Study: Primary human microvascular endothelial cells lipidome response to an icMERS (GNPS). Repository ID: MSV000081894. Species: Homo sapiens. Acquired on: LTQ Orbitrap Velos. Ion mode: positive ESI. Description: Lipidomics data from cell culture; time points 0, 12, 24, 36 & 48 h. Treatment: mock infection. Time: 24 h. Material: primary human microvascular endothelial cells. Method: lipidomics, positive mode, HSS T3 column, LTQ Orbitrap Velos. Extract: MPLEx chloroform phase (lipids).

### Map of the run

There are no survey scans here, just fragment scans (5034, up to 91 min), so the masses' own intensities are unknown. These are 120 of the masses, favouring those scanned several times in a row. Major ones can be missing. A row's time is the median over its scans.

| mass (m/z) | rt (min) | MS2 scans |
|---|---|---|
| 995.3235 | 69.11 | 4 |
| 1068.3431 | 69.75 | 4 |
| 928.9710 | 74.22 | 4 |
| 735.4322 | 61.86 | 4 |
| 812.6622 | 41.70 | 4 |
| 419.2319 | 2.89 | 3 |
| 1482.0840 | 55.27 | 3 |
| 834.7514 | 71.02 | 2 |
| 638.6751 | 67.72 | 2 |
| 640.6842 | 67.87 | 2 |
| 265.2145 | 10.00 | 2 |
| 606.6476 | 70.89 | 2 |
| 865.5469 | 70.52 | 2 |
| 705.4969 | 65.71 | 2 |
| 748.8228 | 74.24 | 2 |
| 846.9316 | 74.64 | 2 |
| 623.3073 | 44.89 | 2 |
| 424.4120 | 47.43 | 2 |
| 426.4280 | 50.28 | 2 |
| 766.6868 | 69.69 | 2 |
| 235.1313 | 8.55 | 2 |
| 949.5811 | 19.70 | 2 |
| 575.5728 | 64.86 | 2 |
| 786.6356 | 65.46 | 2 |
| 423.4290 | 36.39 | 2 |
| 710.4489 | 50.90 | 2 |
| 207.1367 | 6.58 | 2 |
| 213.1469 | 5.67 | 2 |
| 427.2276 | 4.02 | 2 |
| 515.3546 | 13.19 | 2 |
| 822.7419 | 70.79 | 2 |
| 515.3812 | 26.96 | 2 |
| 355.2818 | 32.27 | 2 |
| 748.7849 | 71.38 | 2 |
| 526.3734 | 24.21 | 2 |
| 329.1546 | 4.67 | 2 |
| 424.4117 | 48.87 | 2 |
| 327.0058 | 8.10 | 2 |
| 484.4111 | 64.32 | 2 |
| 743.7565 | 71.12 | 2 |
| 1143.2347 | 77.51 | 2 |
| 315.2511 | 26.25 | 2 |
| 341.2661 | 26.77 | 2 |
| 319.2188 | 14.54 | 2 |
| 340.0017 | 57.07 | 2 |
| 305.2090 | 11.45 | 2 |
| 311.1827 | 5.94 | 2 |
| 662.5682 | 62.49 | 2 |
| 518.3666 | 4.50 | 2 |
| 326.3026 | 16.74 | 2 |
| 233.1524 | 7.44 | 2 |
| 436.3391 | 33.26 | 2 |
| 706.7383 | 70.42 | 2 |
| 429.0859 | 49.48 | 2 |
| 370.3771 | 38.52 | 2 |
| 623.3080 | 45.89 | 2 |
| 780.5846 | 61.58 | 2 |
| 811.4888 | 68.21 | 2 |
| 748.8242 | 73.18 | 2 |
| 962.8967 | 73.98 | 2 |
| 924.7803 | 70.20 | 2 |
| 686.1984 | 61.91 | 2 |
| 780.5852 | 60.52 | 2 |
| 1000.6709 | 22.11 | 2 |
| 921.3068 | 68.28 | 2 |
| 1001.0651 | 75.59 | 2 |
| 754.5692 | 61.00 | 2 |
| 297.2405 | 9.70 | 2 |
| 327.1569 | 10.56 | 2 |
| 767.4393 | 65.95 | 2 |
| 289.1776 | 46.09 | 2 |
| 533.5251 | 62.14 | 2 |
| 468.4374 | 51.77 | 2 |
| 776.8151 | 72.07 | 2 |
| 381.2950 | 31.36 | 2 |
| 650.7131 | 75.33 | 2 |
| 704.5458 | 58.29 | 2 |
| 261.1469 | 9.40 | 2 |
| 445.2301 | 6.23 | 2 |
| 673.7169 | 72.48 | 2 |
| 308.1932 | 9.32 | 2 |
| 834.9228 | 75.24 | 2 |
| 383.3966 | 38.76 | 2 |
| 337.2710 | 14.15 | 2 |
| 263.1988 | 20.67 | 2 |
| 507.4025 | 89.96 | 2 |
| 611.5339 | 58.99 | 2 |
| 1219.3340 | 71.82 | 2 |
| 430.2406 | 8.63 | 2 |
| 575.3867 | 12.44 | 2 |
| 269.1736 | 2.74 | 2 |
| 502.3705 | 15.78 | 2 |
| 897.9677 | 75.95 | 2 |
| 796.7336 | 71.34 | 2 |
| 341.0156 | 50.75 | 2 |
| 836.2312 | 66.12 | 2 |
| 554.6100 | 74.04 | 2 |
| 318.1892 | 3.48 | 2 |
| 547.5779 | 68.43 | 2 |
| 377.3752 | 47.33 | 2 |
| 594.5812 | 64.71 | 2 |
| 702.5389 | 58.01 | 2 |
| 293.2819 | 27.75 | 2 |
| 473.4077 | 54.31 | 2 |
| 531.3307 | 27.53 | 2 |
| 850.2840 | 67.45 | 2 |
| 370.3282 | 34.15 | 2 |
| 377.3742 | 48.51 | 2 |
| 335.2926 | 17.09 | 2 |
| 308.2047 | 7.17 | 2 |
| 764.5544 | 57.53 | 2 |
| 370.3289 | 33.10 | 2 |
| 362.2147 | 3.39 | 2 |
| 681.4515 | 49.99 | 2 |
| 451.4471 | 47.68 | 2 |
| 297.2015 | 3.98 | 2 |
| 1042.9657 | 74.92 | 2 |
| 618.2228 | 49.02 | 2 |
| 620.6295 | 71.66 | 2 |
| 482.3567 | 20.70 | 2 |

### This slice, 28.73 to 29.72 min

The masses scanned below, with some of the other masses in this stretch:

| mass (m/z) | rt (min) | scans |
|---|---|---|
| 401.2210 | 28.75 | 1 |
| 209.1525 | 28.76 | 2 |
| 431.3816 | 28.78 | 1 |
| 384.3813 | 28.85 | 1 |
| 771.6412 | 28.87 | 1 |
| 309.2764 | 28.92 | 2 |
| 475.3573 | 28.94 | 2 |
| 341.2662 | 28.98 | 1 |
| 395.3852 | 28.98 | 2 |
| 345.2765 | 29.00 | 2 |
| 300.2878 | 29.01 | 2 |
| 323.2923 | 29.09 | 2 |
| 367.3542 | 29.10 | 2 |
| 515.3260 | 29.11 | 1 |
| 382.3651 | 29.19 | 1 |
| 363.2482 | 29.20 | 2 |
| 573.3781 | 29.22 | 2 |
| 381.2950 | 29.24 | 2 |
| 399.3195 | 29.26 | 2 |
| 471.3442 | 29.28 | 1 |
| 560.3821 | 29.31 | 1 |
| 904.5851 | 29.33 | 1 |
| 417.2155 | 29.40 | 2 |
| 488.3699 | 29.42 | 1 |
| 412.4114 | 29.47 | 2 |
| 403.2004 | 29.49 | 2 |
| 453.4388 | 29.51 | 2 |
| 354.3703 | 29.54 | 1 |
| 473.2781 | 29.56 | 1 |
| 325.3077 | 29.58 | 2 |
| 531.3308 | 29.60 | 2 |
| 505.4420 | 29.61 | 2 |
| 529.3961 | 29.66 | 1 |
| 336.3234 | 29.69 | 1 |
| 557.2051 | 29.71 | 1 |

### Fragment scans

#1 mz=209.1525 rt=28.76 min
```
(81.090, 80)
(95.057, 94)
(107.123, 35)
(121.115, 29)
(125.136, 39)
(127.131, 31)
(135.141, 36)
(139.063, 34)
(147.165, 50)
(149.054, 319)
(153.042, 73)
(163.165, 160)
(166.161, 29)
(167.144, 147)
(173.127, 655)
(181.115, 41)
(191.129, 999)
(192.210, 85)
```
Ion formula C13H21O2+; adduct and structure open. This scan alone may not settle the call. Some main peaks are unassigned, so the spectrum may be mixed.

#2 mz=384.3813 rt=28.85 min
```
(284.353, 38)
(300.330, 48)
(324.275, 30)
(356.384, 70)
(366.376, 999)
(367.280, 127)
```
Best ion formula, uncertain: C24H50NO2+.

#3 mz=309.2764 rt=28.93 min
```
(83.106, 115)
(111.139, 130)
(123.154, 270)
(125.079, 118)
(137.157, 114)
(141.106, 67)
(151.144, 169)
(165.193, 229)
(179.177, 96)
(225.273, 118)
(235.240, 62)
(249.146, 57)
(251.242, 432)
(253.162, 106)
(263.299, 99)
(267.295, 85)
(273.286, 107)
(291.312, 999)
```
Ion formula C20H37O2+; adduct and structure open. This scan alone may not settle the call. Some main peaks are unassigned, so the spectrum may be mixed.

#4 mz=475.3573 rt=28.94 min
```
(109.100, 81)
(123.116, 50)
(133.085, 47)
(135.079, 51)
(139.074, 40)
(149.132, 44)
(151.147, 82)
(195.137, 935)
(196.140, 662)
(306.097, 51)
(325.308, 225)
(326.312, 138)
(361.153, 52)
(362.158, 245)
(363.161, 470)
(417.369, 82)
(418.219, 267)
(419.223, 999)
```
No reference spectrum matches. No confident formula. Fragments with one fitting formula: 151.147 C11H19+, 123.116 C9H15+, 109.100 C8H13+.

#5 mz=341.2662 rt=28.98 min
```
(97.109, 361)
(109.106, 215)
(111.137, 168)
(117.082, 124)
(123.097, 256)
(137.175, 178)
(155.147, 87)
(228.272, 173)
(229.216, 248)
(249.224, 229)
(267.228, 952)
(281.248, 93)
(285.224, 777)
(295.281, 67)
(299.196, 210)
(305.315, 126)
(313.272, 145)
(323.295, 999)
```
Ion formula C20H37O4+; adduct and structure open. This scan alone may not settle the call.

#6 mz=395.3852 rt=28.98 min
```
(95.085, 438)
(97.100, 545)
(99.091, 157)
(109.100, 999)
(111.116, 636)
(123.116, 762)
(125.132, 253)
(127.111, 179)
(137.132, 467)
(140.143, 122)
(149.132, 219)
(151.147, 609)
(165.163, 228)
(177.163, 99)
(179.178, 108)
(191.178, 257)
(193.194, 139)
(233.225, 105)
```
Likely formula C26H50O2 ([M+H]+, ion C26H51O2+).
Fragment ions:
- m/z 193.194 C14H25+
- m/z 191.178 C14H23+
- m/z 179.178 C13H23+
- m/z 177.163 C13H21+
- m/z 165.163 C12H21+
- m/z 151.147 C11H19+
- m/z 149.132 C11H17+
- m/z 137.132 C10H17+
- m/z 127.111 C8H15O+
- m/z 125.132 C9H17+
- m/z 123.116 C9H15+
- m/z 111.116 C8H15+
- m/z 109.100 C8H13+
- m/z 97.100 C7H13+
- m/z 95.085 C7H11+

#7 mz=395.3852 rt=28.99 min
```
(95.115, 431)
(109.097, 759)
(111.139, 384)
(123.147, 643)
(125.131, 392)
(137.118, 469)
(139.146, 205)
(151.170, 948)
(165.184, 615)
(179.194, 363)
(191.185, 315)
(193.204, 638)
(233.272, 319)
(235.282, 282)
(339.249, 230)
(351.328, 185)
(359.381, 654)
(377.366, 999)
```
Ion formula C26H51O2+; adduct and structure open. This scan alone may not settle the call. Some main peaks are unassigned, so the spectrum may be mixed.

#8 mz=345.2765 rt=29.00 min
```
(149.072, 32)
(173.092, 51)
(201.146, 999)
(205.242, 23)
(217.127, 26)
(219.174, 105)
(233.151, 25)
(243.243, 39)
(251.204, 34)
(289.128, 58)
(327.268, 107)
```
Ion formula C23H37O2+; adduct and structure open. This scan alone may not settle the call.

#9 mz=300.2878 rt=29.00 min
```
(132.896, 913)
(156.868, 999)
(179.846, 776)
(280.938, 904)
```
Ion formula C18H38NO2+; adduct and structure open.

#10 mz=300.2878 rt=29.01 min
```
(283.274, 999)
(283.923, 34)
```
Ion formula C18H38NO2+; adduct and structure open.

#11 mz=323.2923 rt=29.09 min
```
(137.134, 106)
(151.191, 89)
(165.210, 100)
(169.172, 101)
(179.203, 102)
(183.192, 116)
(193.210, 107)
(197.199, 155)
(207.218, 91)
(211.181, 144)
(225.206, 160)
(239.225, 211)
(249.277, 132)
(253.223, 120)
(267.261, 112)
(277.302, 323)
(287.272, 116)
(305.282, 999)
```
Ion formula C21H39O2+; adduct and structure open. Some main peaks are unassigned, so the spectrum may be mixed.

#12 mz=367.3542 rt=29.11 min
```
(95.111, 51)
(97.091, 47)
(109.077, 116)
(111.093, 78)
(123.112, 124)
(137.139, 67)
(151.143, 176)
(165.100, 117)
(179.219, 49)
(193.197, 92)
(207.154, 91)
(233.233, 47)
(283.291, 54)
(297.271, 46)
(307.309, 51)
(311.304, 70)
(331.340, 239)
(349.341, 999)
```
Likely formula C24H46O2 ([M+H]+, ion C24H47O2+).

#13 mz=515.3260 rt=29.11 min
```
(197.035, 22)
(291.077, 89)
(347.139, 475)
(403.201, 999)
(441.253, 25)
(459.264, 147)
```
Likely formula C31H47O4P ([M+H]+, ion C31H48O4P+).
Fragment ions:
- m/z 459.264 C27H40O4P+ (C4H8 lost)
- m/z 403.201 C23H32O4P+ (C8H16 lost)
- m/z 347.139 C19H24O4P+ (C12H24 lost)
- m/z 291.077 C15H16O4P+

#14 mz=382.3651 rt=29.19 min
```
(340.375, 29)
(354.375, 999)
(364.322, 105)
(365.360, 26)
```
Best ion formula, uncertain: C24H48NO2+. This scan alone may not settle the call.

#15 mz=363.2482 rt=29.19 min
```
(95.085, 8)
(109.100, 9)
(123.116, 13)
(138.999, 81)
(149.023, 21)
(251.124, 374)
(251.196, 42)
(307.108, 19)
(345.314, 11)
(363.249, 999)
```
[M+Na]+ of C20H36O4; probably Bis(2-ethylhexyl), CCCCC(CC)COC(=O)C=CC(=O)OCC(CC)CCCC or a near isomer. Likely class: Fatty Acyls.
Fragment ions:
- m/z 363.249 precursor
- m/z 251.196 C14H28NaO2+ (C6H8O2 lost)
- m/z 251.124 C12H20NaO4+ (C8H16 lost)
- m/z 138.999 C4H4NaO4+
Chance of each structure for C20H36O4 [M+Na]+:
- Bis(2-ethylhexyl), CCCCC(CC)COC(=O)C=CC(=O)OCC(CC)CCCC: 0.25
- 2-Butenedioic acid (2Z)-, dioctyl ester, CCCCCCCCOC(=O)C=CC(=O)OCCCCCCCC: 0.07
- bis(6-methylheptyl) (Z)-but-2-enedioate, CC(C)CCCCCOC(=O)C=CC(=O)OCCCCCC(C)C: 0.03
- something else: 0.65

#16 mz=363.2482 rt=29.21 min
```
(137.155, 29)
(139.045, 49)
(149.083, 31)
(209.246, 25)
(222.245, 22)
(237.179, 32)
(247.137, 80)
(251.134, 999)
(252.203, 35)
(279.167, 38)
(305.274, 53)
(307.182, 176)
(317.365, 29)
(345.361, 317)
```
Ion formula C20H36NaO4+; adduct and structure open. This scan alone may not settle the call.

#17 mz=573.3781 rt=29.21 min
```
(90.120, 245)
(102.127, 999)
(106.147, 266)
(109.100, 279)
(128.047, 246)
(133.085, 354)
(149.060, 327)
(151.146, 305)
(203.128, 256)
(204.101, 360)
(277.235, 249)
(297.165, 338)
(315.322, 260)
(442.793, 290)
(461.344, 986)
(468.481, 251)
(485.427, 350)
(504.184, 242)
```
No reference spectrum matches. No confident formula. Fragments with one fitting formula: 109.100 C8H13+, 102.127 C6H16N+.

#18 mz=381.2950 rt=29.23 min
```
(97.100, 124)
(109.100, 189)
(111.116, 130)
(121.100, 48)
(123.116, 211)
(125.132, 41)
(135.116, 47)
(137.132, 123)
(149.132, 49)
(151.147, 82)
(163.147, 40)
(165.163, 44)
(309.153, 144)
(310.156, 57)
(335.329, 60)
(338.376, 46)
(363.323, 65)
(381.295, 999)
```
Best ion formula, uncertain: C21H42NaO4+.
Fragment ions:
- m/z 381.295 precursor
- m/z 165.163 C12H21+
- m/z 163.147 C12H19+
- m/z 151.147 C11H19+
- m/z 149.132 C11H17+
- m/z 137.132 C10H17+
- m/z 135.116 C10H15+
- m/z 125.132 C9H17+
- m/z 123.116 C9H15+
- m/z 121.100 C9H13+
- m/z 111.116 C8H15+
- m/z 109.100 C8H13+
- m/z 97.100 C7H13+

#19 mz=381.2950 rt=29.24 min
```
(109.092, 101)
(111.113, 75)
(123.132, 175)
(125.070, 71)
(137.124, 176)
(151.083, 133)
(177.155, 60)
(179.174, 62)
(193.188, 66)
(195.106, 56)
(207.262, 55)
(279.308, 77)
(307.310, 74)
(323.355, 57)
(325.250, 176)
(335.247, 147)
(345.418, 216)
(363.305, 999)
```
Best ion formula, uncertain: C21H42NaO4+. This scan alone may not settle the call.

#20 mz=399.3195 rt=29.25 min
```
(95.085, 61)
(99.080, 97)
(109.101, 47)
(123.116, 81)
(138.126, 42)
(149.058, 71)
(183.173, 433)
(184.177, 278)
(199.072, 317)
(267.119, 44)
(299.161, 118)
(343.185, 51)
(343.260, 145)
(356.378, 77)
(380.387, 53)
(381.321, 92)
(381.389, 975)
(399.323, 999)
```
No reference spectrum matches. No confident formula. Fragments with one fitting formula: 123.116 C9H15+, 99.080 C6H11O+, 95.085 C7H11+.

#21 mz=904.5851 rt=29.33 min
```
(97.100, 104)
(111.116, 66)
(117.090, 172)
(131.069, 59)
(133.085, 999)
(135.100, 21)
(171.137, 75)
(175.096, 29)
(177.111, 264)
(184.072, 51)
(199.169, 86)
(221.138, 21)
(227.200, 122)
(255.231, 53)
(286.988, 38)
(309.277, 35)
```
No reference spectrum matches. No confident formula. Fragments with one fitting formula: 171.137 C10H19O2+, 133.085 C6H13O3+, 131.069 C6H11O3+, 117.090 C6H13O2+, 111.116 C8H15+, 97.100 C7H13+. Commonly read as 133.085 (polyethylene glycol unit), though other structures fit.

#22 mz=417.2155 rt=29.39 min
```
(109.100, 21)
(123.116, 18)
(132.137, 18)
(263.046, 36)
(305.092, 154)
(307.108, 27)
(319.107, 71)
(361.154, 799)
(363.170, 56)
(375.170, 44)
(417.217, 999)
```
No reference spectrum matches. Ranked ion formulas (unconfirmed): C24H34O4P+ 0.38. Precursor loses C4H8 to 361.154.

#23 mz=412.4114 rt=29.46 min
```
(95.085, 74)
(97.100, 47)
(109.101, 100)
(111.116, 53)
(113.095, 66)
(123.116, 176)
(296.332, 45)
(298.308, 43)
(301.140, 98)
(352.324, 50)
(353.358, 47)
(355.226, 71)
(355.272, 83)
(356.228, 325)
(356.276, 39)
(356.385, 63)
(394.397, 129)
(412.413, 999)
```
Best ion formula, uncertain: C26H54NO2+. This scan alone may not settle the call.

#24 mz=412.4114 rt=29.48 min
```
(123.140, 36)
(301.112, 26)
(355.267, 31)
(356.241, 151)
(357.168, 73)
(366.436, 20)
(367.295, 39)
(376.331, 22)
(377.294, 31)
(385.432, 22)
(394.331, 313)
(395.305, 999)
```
Best ion formula, uncertain: C26H54NO2+. This scan alone may not settle the call. Some main peaks are unassigned, so the spectrum may be mixed.

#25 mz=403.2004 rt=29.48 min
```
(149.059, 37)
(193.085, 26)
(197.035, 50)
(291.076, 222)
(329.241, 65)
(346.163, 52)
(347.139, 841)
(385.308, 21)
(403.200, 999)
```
Best ion formula, uncertain: C23H32O4P+.
Fragment ions:
- m/z 403.200 precursor
- m/z 347.139 C19H24O4P+ (C4H8 lost)
- m/z 291.076 C15H16O4P+ (C8H16 lost)
- m/z 197.035 C9H10O3P+
Chance of each structure for C23H31O4P [M+H]+:
- Cc1cc2c(c(C(C)(C)C)c1)OP(=O)(O)Oc1c(cc(C)cc1C(C)(C)C)C2: 0.16
- something else: 0.84

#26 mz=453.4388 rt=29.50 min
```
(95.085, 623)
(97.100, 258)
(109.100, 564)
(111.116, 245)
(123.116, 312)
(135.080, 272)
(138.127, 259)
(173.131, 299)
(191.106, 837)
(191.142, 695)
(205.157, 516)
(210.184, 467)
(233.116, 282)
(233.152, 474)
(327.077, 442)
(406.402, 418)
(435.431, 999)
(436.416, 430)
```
Likely formula C28H56N2O2 ([M+H]+, ion C28H57N2O2+).
Fragment ions:
- m/z 406.402 C27H52NO+ (CH5NO lost)
- m/z 210.184 C13H24NO+
- m/z 205.157 C14H21O+
- m/z 191.142 C13H19O+
- m/z 173.131 C13H17+
- m/z 138.127 C9H16N+
- m/z 135.080 C9H11O+
- m/z 123.116 C9H15+
- m/z 111.116 C8H15+
- m/z 109.100 C8H13+
- m/z 97.100 C7H13+
- m/z 95.085 C7H11+

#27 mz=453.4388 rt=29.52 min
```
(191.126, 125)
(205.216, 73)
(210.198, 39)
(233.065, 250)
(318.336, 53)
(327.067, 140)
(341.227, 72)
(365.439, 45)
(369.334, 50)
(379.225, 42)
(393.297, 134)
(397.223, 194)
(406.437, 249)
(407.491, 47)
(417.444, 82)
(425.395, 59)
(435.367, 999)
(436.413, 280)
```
Ion formula C28H57N2O2+; adduct and structure open. This scan alone may not settle the call. Some main peaks are unassigned, so the spectrum may be mixed.

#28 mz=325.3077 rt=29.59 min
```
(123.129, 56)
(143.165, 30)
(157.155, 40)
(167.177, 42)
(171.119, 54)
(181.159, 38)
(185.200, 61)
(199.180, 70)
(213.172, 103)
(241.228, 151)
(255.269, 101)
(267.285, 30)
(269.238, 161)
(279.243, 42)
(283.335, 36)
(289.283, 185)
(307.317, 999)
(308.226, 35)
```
Best ion formula, uncertain: C21H41O2+. This scan alone may not settle the call. Some main peaks are unassigned, so the spectrum may be mixed.

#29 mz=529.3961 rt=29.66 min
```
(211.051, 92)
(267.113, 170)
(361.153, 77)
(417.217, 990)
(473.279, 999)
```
Best ion formula, uncertain: C32H53N2O4+. This ion alone may not settle the call. Some main peaks are unassigned, so the spectrum may be mixed.

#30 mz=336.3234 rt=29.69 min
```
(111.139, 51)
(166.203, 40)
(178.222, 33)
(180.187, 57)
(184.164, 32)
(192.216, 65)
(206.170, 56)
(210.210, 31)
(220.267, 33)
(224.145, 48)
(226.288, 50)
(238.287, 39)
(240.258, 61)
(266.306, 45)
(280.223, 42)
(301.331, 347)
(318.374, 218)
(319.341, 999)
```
Ion formula C22H42NO+; adduct and structure open. This scan alone may not settle the call. Some main peaks are unassigned, so the spectrum may be mixed.

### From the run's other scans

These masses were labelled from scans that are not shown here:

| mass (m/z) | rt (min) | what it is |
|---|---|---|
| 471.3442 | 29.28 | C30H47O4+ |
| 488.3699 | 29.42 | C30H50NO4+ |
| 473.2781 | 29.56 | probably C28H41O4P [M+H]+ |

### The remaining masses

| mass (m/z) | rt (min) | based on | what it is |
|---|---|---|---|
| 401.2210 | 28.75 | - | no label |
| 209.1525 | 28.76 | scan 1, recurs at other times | probably C13H21O2+ (the spectrum may be mixed) (perhaps background, or a peak's tail) |
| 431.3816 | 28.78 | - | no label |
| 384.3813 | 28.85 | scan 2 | tentatively C24H50NO2+ |
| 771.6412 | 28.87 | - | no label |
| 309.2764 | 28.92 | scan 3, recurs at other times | probably C20H37O2+ (the spectrum may be mixed) (perhaps background, or a peak's tail) |
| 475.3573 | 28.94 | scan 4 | no label |
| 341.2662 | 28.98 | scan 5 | probably C20H37O4+ |
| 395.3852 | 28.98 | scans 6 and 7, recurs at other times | probably C26H50O2 [M+H]+ (perhaps background, or a peak's tail) |
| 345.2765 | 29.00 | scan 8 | probably C23H37O2+ |
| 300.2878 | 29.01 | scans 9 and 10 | probably C18H38NO2+ |
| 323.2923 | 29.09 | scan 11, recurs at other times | probably C21H39O2+ (the spectrum may be mixed) (perhaps background, or a peak's tail) |
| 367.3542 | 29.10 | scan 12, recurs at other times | probably C24H46O2 [M+H]+ (perhaps background, or a peak's tail) |
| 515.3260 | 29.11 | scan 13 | probably C31H47O4P [M+H]+ |
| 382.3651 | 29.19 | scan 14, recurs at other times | tentatively C24H48NO2+ (perhaps background, or a peak's tail) |
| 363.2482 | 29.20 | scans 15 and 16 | likely Bis(2-ethylhexyl) or an isomer, C20H36O4 [M+Na]+, usually a lab contaminant |
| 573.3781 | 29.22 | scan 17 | no label |
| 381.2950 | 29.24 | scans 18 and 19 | tentatively C21H42NaO4+ |
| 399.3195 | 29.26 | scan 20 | no label |
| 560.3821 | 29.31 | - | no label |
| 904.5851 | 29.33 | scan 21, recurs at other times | no label (perhaps background, or a peak's tail) |
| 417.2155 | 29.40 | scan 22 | no label |
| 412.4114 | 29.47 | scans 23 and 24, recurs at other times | tentatively C26H54NO2+ (perhaps background, or a peak's tail) |
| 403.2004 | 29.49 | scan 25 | tentatively C23H32O4P+ |
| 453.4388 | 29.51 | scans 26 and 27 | probably C28H56N2O2 [M+H]+ |
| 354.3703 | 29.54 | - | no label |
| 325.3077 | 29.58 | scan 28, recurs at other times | tentatively C21H41O2+ (the spectrum may be mixed) (perhaps background, or a peak's tail) |
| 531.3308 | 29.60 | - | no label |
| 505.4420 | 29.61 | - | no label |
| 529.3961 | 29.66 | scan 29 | tentatively C32H53N2O4+ (the spectrum may be mixed) |
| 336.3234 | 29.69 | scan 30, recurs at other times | probably C22H42NO+ (the spectrum may be mixed) (perhaps background, or a peak's tail) |
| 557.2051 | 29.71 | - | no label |